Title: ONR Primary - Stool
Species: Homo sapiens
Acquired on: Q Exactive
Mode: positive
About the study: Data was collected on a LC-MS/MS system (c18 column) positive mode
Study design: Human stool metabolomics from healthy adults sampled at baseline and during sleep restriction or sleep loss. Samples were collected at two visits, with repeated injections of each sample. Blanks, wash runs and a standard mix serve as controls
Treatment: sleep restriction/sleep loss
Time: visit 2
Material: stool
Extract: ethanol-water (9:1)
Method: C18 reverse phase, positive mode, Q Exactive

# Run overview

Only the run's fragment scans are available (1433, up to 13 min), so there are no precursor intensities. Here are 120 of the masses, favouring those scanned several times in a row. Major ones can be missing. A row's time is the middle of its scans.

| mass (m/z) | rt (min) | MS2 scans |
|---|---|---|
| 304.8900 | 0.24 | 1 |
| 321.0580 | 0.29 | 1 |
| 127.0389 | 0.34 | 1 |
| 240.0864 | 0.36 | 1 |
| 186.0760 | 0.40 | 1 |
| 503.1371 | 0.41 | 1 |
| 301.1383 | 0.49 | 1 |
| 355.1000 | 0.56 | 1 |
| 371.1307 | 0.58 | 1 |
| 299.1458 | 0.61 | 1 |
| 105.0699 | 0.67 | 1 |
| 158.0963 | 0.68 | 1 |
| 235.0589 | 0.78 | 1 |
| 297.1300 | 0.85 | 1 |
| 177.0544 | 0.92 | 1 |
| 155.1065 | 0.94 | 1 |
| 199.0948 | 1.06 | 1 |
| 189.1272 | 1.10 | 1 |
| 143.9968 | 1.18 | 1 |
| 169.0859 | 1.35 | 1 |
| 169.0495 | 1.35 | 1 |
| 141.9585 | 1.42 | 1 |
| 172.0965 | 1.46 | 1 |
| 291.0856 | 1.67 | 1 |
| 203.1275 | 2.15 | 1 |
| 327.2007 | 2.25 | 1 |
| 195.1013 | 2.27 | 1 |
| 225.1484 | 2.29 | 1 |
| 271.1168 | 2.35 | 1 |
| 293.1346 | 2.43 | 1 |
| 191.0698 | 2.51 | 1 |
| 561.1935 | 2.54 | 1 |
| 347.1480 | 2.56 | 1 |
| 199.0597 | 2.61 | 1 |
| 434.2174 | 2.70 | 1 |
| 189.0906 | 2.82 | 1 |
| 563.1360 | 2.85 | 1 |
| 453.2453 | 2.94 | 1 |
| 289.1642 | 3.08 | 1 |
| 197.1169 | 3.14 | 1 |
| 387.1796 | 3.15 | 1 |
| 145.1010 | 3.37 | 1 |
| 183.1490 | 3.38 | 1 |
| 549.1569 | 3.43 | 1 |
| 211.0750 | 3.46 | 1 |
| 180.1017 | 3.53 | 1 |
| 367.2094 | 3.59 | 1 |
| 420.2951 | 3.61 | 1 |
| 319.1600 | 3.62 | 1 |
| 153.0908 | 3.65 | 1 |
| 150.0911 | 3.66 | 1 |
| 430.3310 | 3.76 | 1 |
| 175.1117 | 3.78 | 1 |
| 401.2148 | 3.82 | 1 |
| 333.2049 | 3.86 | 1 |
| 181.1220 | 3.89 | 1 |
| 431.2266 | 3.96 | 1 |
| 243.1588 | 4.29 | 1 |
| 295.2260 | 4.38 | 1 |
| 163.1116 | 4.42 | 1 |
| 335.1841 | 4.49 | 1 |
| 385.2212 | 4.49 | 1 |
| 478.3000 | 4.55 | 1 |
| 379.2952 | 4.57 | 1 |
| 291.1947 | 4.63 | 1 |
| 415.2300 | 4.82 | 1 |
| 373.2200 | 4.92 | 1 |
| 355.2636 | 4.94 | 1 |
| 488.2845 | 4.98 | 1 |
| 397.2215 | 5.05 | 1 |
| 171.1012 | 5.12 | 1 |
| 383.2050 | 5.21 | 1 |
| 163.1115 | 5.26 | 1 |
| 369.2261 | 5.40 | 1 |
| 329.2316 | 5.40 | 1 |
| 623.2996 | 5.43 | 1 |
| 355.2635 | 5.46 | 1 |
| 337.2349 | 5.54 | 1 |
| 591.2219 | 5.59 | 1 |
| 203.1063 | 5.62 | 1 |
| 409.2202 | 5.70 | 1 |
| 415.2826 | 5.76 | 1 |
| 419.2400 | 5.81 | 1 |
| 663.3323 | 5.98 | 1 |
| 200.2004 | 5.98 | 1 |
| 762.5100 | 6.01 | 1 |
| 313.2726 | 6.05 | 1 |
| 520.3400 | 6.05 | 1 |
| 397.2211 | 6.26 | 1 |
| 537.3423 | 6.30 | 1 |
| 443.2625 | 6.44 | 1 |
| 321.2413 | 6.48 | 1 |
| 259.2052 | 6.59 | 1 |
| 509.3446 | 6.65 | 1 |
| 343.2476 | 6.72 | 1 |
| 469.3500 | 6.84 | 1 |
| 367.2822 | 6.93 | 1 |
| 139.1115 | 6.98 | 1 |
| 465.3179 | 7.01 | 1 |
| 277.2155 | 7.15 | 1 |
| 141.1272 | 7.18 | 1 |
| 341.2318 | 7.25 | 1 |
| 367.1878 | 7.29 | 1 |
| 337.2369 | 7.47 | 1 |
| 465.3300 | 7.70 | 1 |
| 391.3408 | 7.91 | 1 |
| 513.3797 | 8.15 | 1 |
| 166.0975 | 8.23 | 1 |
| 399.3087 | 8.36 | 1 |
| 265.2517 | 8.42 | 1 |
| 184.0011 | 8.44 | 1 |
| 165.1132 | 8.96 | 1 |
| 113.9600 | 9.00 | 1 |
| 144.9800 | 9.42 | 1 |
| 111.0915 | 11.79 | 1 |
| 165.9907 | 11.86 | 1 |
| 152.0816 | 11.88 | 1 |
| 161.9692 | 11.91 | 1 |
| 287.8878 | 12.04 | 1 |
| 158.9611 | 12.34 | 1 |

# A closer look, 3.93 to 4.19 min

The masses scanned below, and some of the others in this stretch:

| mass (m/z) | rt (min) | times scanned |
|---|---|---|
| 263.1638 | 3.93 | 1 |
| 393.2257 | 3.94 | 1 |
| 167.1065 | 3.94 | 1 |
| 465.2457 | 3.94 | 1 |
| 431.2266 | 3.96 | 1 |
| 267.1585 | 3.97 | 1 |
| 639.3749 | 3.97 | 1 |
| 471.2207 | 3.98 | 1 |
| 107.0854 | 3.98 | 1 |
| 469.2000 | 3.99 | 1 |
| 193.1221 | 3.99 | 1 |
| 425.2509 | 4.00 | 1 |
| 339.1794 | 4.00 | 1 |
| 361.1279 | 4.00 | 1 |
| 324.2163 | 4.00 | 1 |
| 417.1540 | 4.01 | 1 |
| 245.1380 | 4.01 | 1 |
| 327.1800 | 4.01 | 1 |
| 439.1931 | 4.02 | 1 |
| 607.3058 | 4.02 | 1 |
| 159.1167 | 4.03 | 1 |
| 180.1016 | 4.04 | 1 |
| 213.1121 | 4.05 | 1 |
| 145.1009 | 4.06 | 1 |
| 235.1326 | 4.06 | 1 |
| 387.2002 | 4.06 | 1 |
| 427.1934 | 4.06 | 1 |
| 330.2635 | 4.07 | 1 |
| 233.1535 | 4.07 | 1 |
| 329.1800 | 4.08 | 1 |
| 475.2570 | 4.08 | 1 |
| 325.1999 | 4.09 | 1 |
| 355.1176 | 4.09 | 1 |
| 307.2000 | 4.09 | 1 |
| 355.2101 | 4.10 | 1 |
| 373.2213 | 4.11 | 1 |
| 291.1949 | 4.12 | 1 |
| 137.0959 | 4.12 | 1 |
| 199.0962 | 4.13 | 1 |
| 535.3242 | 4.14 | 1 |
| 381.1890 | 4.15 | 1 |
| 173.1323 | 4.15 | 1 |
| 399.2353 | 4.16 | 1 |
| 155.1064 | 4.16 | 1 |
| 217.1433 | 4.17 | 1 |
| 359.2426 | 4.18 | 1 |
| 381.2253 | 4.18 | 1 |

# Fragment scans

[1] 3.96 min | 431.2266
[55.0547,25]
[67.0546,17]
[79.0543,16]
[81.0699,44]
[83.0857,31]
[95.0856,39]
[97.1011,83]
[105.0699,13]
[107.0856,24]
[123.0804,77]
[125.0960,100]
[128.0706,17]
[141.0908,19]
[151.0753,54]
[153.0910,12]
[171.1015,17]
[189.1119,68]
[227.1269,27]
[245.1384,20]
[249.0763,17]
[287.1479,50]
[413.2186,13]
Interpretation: Ion formula probably C21H35O9+.
Peaks: m/z 287.1479 C14H23O6+; m/z 245.1384 C12H21O5+; m/z 227.1269 C12H19O4+; m/z 189.1119 C9H17O4+; m/z 171.1015 C9H15O3+; m/z 153.0910 C9H13O2+; m/z 151.0753 C9H11O2+; m/z 141.0908 C8H13O2+; m/z 125.0960 C8H13O+; m/z 123.0804 C8H11O+; m/z 107.0856 C8H11+; m/z 105.0699 C8H9+; m/z 97.1011 C7H13+; m/z 95.0856 C7H11+; m/z 83.0857 C6H11+; m/z 81.0699 C6H9+; m/z 79.0543 C6H7+; m/z 67.0546 C5H7+; m/z 55.0547 C4H7+

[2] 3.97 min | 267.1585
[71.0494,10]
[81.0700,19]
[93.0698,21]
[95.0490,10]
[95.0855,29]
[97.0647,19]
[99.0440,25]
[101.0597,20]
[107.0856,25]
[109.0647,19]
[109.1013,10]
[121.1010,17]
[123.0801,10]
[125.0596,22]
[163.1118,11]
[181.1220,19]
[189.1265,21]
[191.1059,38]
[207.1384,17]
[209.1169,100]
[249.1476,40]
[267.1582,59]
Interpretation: Ion formula C15H23O4+; adduct and structure open.
Peaks: m/z 267.1582 C15H23O4+ (precursor); m/z 249.1476 C15H21O3+ (loss of H2O); m/z 209.1169 C12H17O3+ (loss of C3H6O); m/z 207.1384 C13H19O2+ (loss of C2H4O2); m/z 191.1059 C12H15O2+ (loss of C3H8O2); m/z 189.1265 C13H17O+ (loss of C2H6O3); m/z 181.1220 C11H17O2+ (loss of C4H6O2); m/z 163.1118 C11H15O+; m/z 125.0596 C7H9O2+; m/z 123.0801 C8H11O+; m/z 121.1010 C9H13+; m/z 109.1013 C8H13+; m/z 109.0647 C7H9O+; m/z 107.0856 C8H11+; m/z 101.0597 C5H9O2+; m/z 99.0440 C5H7O2+; m/z 97.0647 C6H9O+; m/z 95.0855 C7H11+; m/z 95.0490 C6H7O+; m/z 93.0698 C7H9+; m/z 81.0700 C6H9+; m/z 71.0494 C4H7O+

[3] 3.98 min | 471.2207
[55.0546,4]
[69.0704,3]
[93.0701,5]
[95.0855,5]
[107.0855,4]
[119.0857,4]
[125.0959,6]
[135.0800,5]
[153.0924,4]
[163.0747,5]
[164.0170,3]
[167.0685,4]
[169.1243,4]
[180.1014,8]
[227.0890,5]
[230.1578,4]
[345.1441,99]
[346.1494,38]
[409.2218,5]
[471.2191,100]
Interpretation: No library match. No confident formula. Low-mass fragments fit 125.0959 C8H13O+, 95.0855 C7H11+, 93.0701 C7H9+.

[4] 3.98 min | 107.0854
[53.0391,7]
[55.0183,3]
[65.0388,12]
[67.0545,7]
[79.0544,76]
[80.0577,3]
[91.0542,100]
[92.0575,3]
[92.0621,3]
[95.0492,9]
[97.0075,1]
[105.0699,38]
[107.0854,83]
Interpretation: Ion formula C8H11+; adduct and structure open.
Peaks: m/z 107.0854 C8H11+ (precursor); m/z 91.0542 C7H7+ (loss of CH4); m/z 79.0544 C6H7+ (loss of C2H4); m/z 67.0545 C5H7+ (loss of C3H4); m/z 65.0388 C5H5+ (loss of C3H6); m/z 53.0391 C4H5+ (loss of C4H6)

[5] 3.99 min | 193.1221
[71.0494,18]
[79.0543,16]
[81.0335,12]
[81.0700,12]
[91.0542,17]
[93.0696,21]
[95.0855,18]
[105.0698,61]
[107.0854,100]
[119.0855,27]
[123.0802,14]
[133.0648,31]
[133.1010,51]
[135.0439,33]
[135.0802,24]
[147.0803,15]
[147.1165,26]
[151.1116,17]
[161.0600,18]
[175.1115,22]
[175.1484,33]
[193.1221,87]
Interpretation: Ion formula C12H17O2+; adduct and structure open.
Peaks: m/z 193.1221 C12H17O2+ (precursor); m/z 175.1115 C12H15O+ (loss of H2O); m/z 151.1116 C10H15O+ (loss of C2H2O); m/z 147.1165 C11H15+ (loss of CH2O2); m/z 147.0803 C10H11O+ (loss of C2H6O); m/z 135.0802 C9H11O+ (loss of C3H6O); m/z 135.0439 C8H7O2+ (loss of C4H10); m/z 133.1010 C10H13+ (loss of C2H4O2); m/z 133.0648 C9H9O+ (loss of C3H8O); m/z 123.0802 C8H11O+ (loss of C4H6O); m/z 119.0855 C9H11+ (loss of C3H6O2); m/z 107.0854 C8H11+ (loss of C4H6O2); m/z 105.0698 C8H9+ (loss of C4H8O2); m/z 95.0855 C7H11+ (loss of C5H6O2); m/z 93.0696 C7H9+; m/z 91.0542 C7H7+; m/z 81.0700 C6H9+; m/z 81.0335 C5H5O+; m/z 79.0543 C6H7+; m/z 71.0494 C4H7O+

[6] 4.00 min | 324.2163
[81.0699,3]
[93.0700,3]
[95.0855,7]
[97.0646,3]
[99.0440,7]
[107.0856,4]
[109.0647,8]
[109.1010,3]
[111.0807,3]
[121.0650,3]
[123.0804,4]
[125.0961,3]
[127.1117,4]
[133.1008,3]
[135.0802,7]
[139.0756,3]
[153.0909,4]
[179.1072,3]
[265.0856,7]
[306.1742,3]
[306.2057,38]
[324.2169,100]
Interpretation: Ion formula C18H30NO4+; adduct and structure open.
Peaks: m/z 324.2169 C18H30NO4+ (precursor); m/z 306.2057 C18H28NO3+ (loss of H2O); m/z 179.1072 C11H15O2+; m/z 153.0909 C9H13O2+; m/z 139.0756 C8H11O2+; m/z 135.0802 C9H11O+; m/z 133.1008 C10H13+; m/z 127.1117 C8H15O+; m/z 125.0961 C8H13O+; m/z 123.0804 C8H11O+; m/z 121.0650 C8H9O+; m/z 111.0807 C7H11O+; m/z 109.1010 C8H13+; m/z 109.0647 C7H9O+; m/z 107.0856 C8H11+; m/z 99.0440 C5H7O2+; m/z 97.0646 C6H9O+; m/z 95.0855 C7H11+; m/z 93.0700 C7H9+; m/z 81.0699 C6H9+

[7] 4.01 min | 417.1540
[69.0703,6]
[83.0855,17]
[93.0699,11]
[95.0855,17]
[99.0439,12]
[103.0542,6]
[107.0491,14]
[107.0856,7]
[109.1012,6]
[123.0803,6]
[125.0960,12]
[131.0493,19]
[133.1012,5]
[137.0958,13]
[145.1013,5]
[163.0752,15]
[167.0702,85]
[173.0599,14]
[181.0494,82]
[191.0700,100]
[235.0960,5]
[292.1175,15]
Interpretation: Ion formula C22H25O8+; adduct and structure open.
Peaks: m/z 235.0960 C13H15O4+; m/z 191.0700 C11H11O3+; m/z 181.0494 C9H9O4+; m/z 173.0599 C11H9O2+; m/z 167.0702 C9H11O3+; m/z 163.0752 C10H11O2+; m/z 145.1013 C11H13+; m/z 137.0958 C9H13O+; m/z 133.1012 C10H13+; m/z 131.0493 C9H7O+; m/z 125.0960 C8H13O+; m/z 123.0803 C8H11O+; m/z 109.1012 C8H13+; m/z 107.0856 C8H11+; m/z 107.0491 C7H7O+; m/z 103.0542 C8H7+; m/z 99.0439 C5H7O2+; m/z 95.0855 C7H11+; m/z 93.0699 C7H9+; m/z 83.0855 C6H11+; m/z 69.0703 C5H9+

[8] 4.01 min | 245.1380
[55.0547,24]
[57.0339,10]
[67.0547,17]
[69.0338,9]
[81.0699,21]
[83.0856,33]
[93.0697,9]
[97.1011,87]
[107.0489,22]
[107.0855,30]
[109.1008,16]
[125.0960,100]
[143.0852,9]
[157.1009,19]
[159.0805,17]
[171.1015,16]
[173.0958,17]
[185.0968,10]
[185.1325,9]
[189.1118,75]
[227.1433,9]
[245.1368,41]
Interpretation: Level 3: related to the [M+H]+ ion of Diethyl 2-methyl-3-oxosuccinate, CCOC(=O)C(=O)C(C)C(=O)OCC, with +C3H6 (+42.0470 Da). Ion C12H21O5+, neutral C12H20O5. The scaffold is a hypothesis.
Peaks: m/z 245.1368 C12H21O5+ (precursor); m/z 189.1118 C9H17O4+ (loss of C3H4O); m/z 171.1015 C9H15O3+ (loss of C3H6O2); m/z 125.0960 C8H13O+; m/z 109.1008 C8H13+; m/z 107.0855 C8H11+; m/z 97.1011 C7H13+; m/z 93.0697 C7H9+; m/z 83.0856 C6H11+; m/z 81.0699 C6H9+; m/z 69.0338 C4H5O+; m/z 67.0547 C5H7+; m/z 57.0339 C3H5O+; m/z 55.0547 C4H7+

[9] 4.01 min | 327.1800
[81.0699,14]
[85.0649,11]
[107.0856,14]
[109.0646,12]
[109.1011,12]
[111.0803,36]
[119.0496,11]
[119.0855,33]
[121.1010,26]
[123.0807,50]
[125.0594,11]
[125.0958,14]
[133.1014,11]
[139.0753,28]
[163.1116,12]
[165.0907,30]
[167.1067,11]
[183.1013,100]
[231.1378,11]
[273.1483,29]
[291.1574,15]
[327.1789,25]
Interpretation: Ion formula C17H27O6+; adduct and structure open.
Peaks: m/z 327.1789 C17H27O6+ (precursor); m/z 273.1483 C17H21O3+ (loss of 3 H2O); m/z 231.1378 C15H19O2+; m/z 183.1013 C10H15O3+; m/z 167.1067 C10H15O2+; m/z 165.0907 C10H13O2+; m/z 163.1116 C11H15O+; m/z 139.0753 C8H11O2+; m/z 133.1014 C10H13+; m/z 125.0958 C8H13O+; m/z 125.0594 C7H9O2+; m/z 123.0807 C8H11O+; m/z 121.1010 C9H13+; m/z 119.0855 C9H11+; m/z 119.0496 C8H7O+; m/z 111.0803 C7H11O+; m/z 109.1011 C8H13+; m/z 109.0646 C7H9O+; m/z 107.0856 C8H11+; m/z 85.0649 C5H9O+; m/z 81.0699 C6H9+

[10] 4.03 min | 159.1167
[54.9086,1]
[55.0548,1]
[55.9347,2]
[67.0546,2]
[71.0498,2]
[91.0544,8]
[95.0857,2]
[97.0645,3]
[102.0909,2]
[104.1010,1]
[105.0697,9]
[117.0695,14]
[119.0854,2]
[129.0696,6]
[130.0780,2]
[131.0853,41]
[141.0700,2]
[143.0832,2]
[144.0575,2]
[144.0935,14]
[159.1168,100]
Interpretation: Ion formula C12H15+; adduct and structure open.
Peaks: m/z 159.1168 C12H15+ (precursor); m/z 144.0935 C11H12+•; m/z 131.0853 C10H11+ (loss of C2H4); m/z 129.0696 C10H9+ (loss of C2H6); m/z 119.0854 C9H11+ (loss of C3H4); m/z 117.0695 C9H9+ (loss of C3H6); m/z 105.0697 C8H9+ (loss of C4H6); m/z 91.0544 C7H7+ (loss of C5H8); m/z 67.0546 C5H7+ (loss of C7H8)

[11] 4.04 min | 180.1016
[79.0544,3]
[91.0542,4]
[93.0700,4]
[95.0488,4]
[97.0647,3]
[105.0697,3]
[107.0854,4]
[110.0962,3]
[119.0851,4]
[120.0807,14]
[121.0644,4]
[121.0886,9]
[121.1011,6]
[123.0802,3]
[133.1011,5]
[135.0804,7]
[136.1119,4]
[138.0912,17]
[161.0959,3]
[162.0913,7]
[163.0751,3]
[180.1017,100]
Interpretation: Ion formula C10H14NO2+; adduct and structure open.
Peaks: m/z 180.1017 C10H14NO2+ (precursor); m/z 163.0751 C10H11O2+ (loss of NH3); m/z 162.0913 C10H12NO+ (loss of H2O); m/z 138.0912 C8H12NO+ (loss of C2H2O); m/z 136.1119 C9H14N+ (loss of CO2); m/z 135.0804 C9H11O+ (loss of CH3NO); m/z 123.0802 C8H11O+ (loss of C2H3NO); m/z 121.1011 C9H13+ (loss of CHNO2); m/z 121.0886 C8H11N+•; m/z 121.0644 C8H9O+ (loss of C2H5NO); m/z 120.0807 C8H10N+ (loss of C2H4O2); m/z 119.0851 C9H11+ (loss of CH3NO2); m/z 110.0962 C7H12N+ (loss of C3H2O2); m/z 107.0854 C8H11+ (loss of C2H3NO2); m/z 105.0697 C8H9+ (loss of C2H5NO2); m/z 97.0647 C6H9O+ (loss of C4H5NO); m/z 95.0488 C6H7O+ (loss of C4H7NO); m/z 93.0700 C7H9+ (loss of C3H5NO2); m/z 91.0542 C7H7+ (loss of C3H7NO2); m/z 79.0544 C6H7+

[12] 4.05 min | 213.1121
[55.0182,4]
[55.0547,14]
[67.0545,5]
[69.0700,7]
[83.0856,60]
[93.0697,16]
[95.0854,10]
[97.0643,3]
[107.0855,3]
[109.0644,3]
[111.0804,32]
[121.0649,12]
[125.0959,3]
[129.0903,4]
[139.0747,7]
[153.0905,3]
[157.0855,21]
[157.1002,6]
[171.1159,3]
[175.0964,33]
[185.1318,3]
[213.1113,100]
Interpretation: Ion formula C11H17O4+; adduct and structure open.
Peaks: m/z 213.1113 C11H17O4+ (precursor); m/z 175.0964 C8H15O4+ (loss of C3H2); m/z 157.0855 C8H13O3+ (loss of C3H4O); m/z 153.0905 C9H13O2+ (loss of C2H4O2); m/z 139.0747 C8H11O2+ (loss of C3H6O2); m/z 129.0903 C7H13O2+ (loss of C4H4O2); m/z 125.0959 C8H13O+ (loss of C3H4O3); m/z 121.0649 C8H9O+ (loss of C3H8O3); m/z 111.0804 C7H11O+; m/z 109.0644 C7H9O+; m/z 107.0855 C8H11+; m/z 97.0643 C6H9O+; m/z 95.0854 C7H11+; m/z 93.0697 C7H9+; m/z 83.0856 C6H11+; m/z 69.0700 C5H9+; m/z 67.0545 C5H7+; m/z 55.0547 C4H7+; m/z 55.0182 C3H3O+

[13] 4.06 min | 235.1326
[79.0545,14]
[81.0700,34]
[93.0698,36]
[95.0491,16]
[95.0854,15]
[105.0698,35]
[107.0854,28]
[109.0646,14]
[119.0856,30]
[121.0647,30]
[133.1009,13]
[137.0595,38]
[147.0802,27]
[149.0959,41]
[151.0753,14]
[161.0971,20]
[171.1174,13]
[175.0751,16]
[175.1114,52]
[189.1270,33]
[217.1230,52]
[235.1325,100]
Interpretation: Ion formula C14H19O3+; adduct and structure open.
Peaks: m/z 235.1325 C14H19O3+ (precursor); m/z 217.1230 C14H17O2+ (loss of H2O); m/z 189.1270 C13H17O+ (loss of CH2O2); m/z 175.1114 C12H15O+ (loss of C2H4O2); m/z 175.0751 C11H11O2+ (loss of C3H8O); m/z 171.1174 C13H15+ (loss of CH2O2 + H2O); m/z 151.0753 C9H11O2+ (loss of C5H8O); m/z 149.0959 C10H13O+ (loss of C4H6O2); m/z 147.0802 C10H11O+ (loss of C4H8O2); m/z 137.0595 C8H9O2+ (loss of C6H10O); m/z 133.1009 C10H13+; m/z 121.0647 C8H9O+; m/z 119.0856 C9H11+; m/z 109.0646 C7H9O+; m/z 107.0854 C8H11+; m/z 105.0698 C8H9+; m/z 95.0854 C7H11+; m/z 95.0491 C6H7O+; m/z 93.0698 C7H9+; m/z 81.0700 C6H9+; m/z 79.0545 C6H7+

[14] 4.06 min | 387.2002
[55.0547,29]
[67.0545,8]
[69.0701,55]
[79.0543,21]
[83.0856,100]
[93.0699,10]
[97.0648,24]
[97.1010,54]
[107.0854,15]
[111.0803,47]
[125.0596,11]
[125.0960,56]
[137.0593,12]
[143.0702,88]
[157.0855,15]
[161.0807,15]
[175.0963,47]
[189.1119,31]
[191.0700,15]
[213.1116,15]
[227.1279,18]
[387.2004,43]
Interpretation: Ion formula C19H31O8+; adduct and structure open.
Peaks: m/z 387.2004 C19H31O8+ (precursor); m/z 227.1279 C12H19O4+; m/z 213.1116 C11H17O4+; m/z 191.0700 C11H11O3+; m/z 189.1119 C9H17O4+; m/z 175.0963 C8H15O4+; m/z 161.0807 C7H13O4+; m/z 157.0855 C8H13O3+; m/z 143.0702 C7H11O3+; m/z 137.0593 C8H9O2+; m/z 125.0960 C8H13O+; m/z 125.0596 C7H9O2+; m/z 111.0803 C7H11O+; m/z 107.0854 C8H11+; m/z 97.1010 C7H13+; m/z 97.0648 C6H9O+; m/z 93.0699 C7H9+; m/z 83.0856 C6H11+; m/z 79.0543 C6H7+; m/z 69.0701 C5H9+; m/z 67.0545 C5H7+; m/z 55.0547 C4H7+

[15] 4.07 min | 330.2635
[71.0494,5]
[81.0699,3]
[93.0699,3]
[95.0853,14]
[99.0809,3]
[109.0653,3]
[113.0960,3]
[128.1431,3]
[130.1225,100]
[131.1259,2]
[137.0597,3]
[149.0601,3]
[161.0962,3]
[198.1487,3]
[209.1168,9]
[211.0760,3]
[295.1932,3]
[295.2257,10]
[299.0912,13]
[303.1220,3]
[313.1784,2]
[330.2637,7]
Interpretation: Ion formula C18H36NO4+; adduct and structure open.
Peaks: m/z 330.2637 C18H36NO4+ (precursor); m/z 295.2257 C18H31O3+ (loss of H2O + NH3); m/z 130.1225 C7H16NO+; m/z 95.0853 C7H11+; m/z 71.0494 C4H7O+

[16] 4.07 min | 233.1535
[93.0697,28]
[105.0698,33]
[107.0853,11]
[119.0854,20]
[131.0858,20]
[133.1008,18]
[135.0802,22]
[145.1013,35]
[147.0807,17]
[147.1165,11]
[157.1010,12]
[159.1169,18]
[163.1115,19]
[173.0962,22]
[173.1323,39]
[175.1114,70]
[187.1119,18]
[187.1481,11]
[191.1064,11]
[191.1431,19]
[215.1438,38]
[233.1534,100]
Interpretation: Ion formula C15H21O2+; adduct and structure open.
Peaks: m/z 233.1534 C15H21O2+ (precursor); m/z 215.1438 C15H19O+ (loss of H2O); m/z 191.1431 C13H19O+ (loss of C2H2O); m/z 191.1064 C12H15O2+ (loss of C3H6); m/z 187.1481 C14H19+ (loss of CH2O2); m/z 187.1119 C13H15O+ (loss of C2H6O); m/z 175.1114 C12H15O+ (loss of C3H6O); m/z 173.1323 C13H17+ (loss of C2H4O2); m/z 173.0962 C12H13O+ (loss of C3H8O); m/z 163.1115 C11H15O+ (loss of C4H6O); m/z 159.1169 C12H15+ (loss of C3H6O2); m/z 157.1010 C12H13+ (loss of C3H8O2); m/z 147.1165 C11H15+ (loss of C4H6O2); m/z 147.0807 C10H11O+ (loss of C5H10O); m/z 145.1013 C11H13+ (loss of C4H8O2); m/z 135.0802 C9H11O+ (loss of C6H10O); m/z 133.1008 C10H13+; m/z 131.0858 C10H11+; m/z 119.0854 C9H11+; m/z 107.0853 C8H11+; m/z 105.0698 C8H9+; m/z 93.0697 C7H9+

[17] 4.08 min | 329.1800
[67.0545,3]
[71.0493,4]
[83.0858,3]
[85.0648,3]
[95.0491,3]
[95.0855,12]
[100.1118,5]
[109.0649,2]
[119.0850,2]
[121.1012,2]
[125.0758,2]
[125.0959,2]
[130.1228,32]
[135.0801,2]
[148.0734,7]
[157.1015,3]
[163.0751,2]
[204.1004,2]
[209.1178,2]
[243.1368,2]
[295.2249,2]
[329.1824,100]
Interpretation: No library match. No confident formula. Low-mass fragments fit 157.1015 C12H13+, 130.1228 C7H16NO+, 125.0959 C8H13O+, 121.1012 C9H13+, 119.0850 C9H11+, 109.0649 C7H9O+, 100.1118 C6H14N+, 95.0855 C7H11+, 95.0491 C6H7O+, 85.0648 C5H9O+, 83.0858 C6H11+, 71.0493 C4H7O+, 67.0545 C5H7+.

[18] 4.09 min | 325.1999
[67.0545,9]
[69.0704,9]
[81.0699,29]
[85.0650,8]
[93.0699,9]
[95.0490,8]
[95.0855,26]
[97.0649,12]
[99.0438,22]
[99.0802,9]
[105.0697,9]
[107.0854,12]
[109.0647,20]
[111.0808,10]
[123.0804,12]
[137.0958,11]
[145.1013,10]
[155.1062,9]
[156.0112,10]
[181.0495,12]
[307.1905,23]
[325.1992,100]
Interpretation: Ion formula C18H29O5+; adduct and structure open.
Peaks: m/z 325.1992 C18H29O5+ (precursor); m/z 307.1905 C18H27O4+ (loss of H2O); m/z 181.0495 C9H9O4+; m/z 155.1062 C9H15O2+; m/z 145.1013 C11H13+; m/z 137.0958 C9H13O+; m/z 123.0804 C8H11O+; m/z 111.0808 C7H11O+; m/z 109.0647 C7H9O+; m/z 107.0854 C8H11+; m/z 105.0697 C8H9+; m/z 99.0802 C6H11O+; m/z 99.0438 C5H7O2+; m/z 97.0649 C6H9O+; m/z 95.0855 C7H11+; m/z 95.0490 C6H7O+; m/z 93.0699 C7H9+; m/z 85.0650 C5H9O+; m/z 81.0699 C6H9+; m/z 69.0704 C5H9+; m/z 67.0545 C5H7+

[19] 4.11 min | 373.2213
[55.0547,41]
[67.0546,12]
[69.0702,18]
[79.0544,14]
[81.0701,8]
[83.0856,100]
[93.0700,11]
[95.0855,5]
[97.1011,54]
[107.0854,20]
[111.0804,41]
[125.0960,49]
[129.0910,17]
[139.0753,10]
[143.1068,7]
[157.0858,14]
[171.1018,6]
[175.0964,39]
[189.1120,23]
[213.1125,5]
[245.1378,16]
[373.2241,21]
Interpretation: Ion formula probably C19H33O7+.
Peaks: m/z 373.2241 C19H33O7+ (precursor); m/z 245.1378 C12H21O5+; m/z 213.1125 C11H17O4+; m/z 189.1120 C9H17O4+; m/z 175.0964 C8H15O4+; m/z 171.1018 C9H15O3+; m/z 157.0858 C8H13O3+; m/z 143.1068 C8H15O2+; m/z 139.0753 C8H11O2+; m/z 129.0910 C7H13O2+; m/z 125.0960 C8H13O+; m/z 111.0804 C7H11O+; m/z 107.0854 C8H11+; m/z 97.1011 C7H13+; m/z 95.0855 C7H11+; m/z 93.0700 C7H9+; m/z 83.0856 C6H11+; m/z 81.0701 C6H9+; m/z 79.0544 C6H7+; m/z 69.0702 C5H9+; m/z 67.0546 C5H7+; m/z 55.0547 C4H7+

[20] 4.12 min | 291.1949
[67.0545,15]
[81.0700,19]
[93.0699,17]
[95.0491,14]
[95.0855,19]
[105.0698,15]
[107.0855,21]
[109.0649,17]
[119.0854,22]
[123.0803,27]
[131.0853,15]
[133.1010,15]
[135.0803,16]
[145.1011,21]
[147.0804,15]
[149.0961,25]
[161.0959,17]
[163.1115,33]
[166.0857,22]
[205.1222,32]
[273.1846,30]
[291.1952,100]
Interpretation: Ion formula C18H27O3+; adduct and structure open.
Peaks: m/z 291.1952 C18H27O3+ (precursor); m/z 273.1846 C18H25O2+ (loss of H2O); m/z 205.1222 C13H17O2+ (loss of C5H10O); m/z 163.1115 C11H15O+; m/z 161.0959 C11H13O+; m/z 149.0961 C10H13O+; m/z 147.0804 C10H11O+; m/z 145.1011 C11H13+; m/z 135.0803 C9H11O+; m/z 133.1010 C10H13+; m/z 131.0853 C10H11+; m/z 123.0803 C8H11O+; m/z 119.0854 C9H11+; m/z 109.0649 C7H9O+; m/z 107.0855 C8H11+; m/z 105.0698 C8H9+; m/z 95.0855 C7H11+; m/z 95.0491 C6H7O+; m/z 93.0699 C7H9+; m/z 81.0700 C6H9+; m/z 67.0545 C5H7+

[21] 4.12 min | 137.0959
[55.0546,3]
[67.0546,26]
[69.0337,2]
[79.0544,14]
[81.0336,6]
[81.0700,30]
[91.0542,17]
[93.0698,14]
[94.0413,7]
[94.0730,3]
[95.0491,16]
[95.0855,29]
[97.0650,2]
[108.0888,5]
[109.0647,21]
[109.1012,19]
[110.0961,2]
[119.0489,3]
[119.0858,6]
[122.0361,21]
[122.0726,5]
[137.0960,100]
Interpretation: Ion formula C9H13O+; adduct and structure open.
Peaks: m/z 137.0960 C9H13O+ (precursor); m/z 122.0726 C8H10O+•; m/z 119.0858 C9H11+ (loss of H2O); m/z 109.1012 C8H13+ (loss of CO); m/z 109.0647 C7H9O+ (loss of C2H4); m/z 97.0650 C6H9O+ (loss of C3H4); m/z 95.0855 C7H11+ (loss of C2H2O); m/z 95.0491 C6H7O+ (loss of C3H6); m/z 94.0413 C6H6O+•; m/z 93.0698 C7H9+ (loss of C2H4O); m/z 91.0542 C7H7+ (loss of C2H6O); m/z 81.0700 C6H9+ (loss of C3H4O); m/z 81.0336 C5H5O+ (loss of C4H8); m/z 79.0544 C6H7+ (loss of C3H6O); m/z 69.0337 C4H5O+ (loss of C5H8); m/z 67.0546 C5H7+ (loss of C4H6O); m/z 55.0546 C4H7+ (loss of C5H6O)

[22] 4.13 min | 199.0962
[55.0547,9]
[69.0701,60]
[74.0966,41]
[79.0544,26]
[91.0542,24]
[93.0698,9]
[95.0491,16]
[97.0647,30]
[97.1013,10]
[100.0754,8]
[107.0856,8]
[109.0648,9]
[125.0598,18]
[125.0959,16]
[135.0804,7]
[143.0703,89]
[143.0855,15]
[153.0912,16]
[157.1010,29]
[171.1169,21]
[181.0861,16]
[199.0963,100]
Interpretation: C10H15O4+; most likely C10H14O4 as [M+H]+. No structure assigned.
Peaks: m/z 199.0963 C10H15O4+ (precursor); m/z 181.0861 C10H13O3+ (loss of H2O); m/z 153.0912 C9H13O2+ (loss of CH2O2); m/z 143.0703 C7H11O3+ (loss of C3H4O); m/z 135.0804 C9H11O+ (loss of CH2O2 + H2O); m/z 125.0959 C8H13O+ (loss of C2H2O3); m/z 125.0598 C7H9O2+ (loss of C3H6O2); m/z 109.0648 C7H9O+ (loss of C3H6O3); m/z 107.0856 C8H11+ (loss of C2H4O4); m/z 97.1013 C7H13+; m/z 97.0647 C6H9O+; m/z 95.0491 C6H7O+; m/z 93.0698 C7H9+; m/z 91.0542 C7H7+; m/z 79.0544 C6H7+; m/z 69.0701 C5H9+; m/z 55.0547 C4H7+
Candidates for C10H14O4 [M+H]+, with the chance of each: C#CCOC(=O)CCCCCC(=O)O (in silico), p=19%; other, p=81%

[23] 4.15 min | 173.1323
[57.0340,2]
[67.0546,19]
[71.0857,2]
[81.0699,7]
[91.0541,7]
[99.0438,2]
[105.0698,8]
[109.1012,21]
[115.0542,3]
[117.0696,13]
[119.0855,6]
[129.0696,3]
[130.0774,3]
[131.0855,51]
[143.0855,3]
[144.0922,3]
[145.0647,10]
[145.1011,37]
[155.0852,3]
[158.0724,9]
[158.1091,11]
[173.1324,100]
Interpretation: Ion formula C13H17+; adduct and structure open.
Peaks: m/z 173.1324 C13H17+ (precursor); m/z 158.1091 C12H14+•; m/z 145.1011 C11H13+ (loss of C2H4); m/z 143.0855 C11H11+ (loss of C2H6); m/z 131.0855 C10H11+ (loss of C3H6); m/z 129.0696 C10H9+ (loss of C3H8); m/z 119.0855 C9H11+ (loss of C4H6); m/z 117.0696 C9H9+ (loss of C4H8); m/z 115.0542 C9H7+ (loss of C4H10); m/z 109.1012 C8H13+ (loss of C5H4); m/z 105.0698 C8H9+ (loss of C5H8); m/z 91.0541 C7H7+ (loss of C6H10); m/z 81.0699 C6H9+ (loss of C7H8); m/z 71.0857 C5H11+; m/z 67.0546 C5H7+
Candidates, with the chance of each: 1,1,6-Trimethyl-1,2-dihydronaphthalene, Cc1ccc2c(c1)C=CCC2(C)C as [M+H]+, p=19%; 4,6,7-trimethyl-1,2,3,4-tetrahydronaphthalen-1-ol, Cc1cc2c(cc1C)C(O)CCC2C as [M+H-H2O]+, p=9%; 2,2,4,7-tetramethyl-1,3-dihydroinden-1-ol, Cc1ccc(C)c2c1CC(C)(C)C2O as [M+H-H2O]+, p=5%; other, p=67%

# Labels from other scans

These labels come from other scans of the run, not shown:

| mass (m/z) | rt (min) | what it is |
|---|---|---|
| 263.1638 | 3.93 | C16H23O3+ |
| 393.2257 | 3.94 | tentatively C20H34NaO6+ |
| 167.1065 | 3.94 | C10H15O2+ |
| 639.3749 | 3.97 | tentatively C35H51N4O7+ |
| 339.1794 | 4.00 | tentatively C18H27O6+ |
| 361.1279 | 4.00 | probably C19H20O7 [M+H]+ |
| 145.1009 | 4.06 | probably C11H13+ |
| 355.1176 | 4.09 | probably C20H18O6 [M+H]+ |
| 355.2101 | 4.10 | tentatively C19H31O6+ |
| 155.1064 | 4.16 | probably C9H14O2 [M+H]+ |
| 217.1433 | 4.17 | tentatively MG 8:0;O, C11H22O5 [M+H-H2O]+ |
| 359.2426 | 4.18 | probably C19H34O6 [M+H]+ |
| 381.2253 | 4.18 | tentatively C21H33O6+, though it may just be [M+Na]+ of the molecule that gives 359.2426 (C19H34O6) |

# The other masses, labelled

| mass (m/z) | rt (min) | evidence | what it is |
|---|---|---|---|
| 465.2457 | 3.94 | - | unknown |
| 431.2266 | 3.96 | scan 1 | tentatively C21H35O9+ |
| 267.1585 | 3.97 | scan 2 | C15H23O4+ |
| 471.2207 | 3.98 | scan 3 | unknown |
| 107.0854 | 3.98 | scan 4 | C8H11+ |
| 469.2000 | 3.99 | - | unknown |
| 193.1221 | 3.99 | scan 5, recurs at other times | C12H17O2+ (perhaps background, or a peak's tail) |
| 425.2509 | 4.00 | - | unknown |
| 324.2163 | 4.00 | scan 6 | C18H30NO4+ |
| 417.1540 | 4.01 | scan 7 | C22H25O8+ |
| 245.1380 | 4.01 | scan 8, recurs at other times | probably C12H20O5 [M+H]+ (perhaps background, or a peak's tail) |
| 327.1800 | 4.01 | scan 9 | C17H27O6+ |
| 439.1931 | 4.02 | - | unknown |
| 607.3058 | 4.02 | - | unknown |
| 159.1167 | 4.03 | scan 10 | C12H15+ |
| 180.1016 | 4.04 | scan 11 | C10H14NO2+ |
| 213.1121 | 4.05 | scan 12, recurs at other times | C11H17O4+ (perhaps background, or a peak's tail) |
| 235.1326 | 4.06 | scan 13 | C14H19O3+ |
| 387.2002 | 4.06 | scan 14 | C19H31O8+ |
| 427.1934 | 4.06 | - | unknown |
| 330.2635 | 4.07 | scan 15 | C18H36NO4+ |
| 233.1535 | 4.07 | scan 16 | C15H21O2+ |
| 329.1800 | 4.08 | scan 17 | unknown |
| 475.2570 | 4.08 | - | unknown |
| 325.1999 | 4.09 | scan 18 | C18H29O5+ |
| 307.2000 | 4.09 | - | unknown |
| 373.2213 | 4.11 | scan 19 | tentatively C19H33O7+ |
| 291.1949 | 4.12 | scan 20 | C18H27O3+ |
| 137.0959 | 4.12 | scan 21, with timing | probably [M+H-H2O]+ of the molecule that gives 155.1064 (C9H14O2) |
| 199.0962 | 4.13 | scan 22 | probably C10H14O4 [M+H]+ |
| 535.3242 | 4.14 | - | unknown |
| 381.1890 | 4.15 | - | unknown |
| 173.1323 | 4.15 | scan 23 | C13H17+ |
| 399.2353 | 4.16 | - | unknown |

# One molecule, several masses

- At 4.16 min, 2 masses probably come from one molecule, C9H14O2: 155.1064 [M+H]+ and 137.0959 [M+H-H2O]+.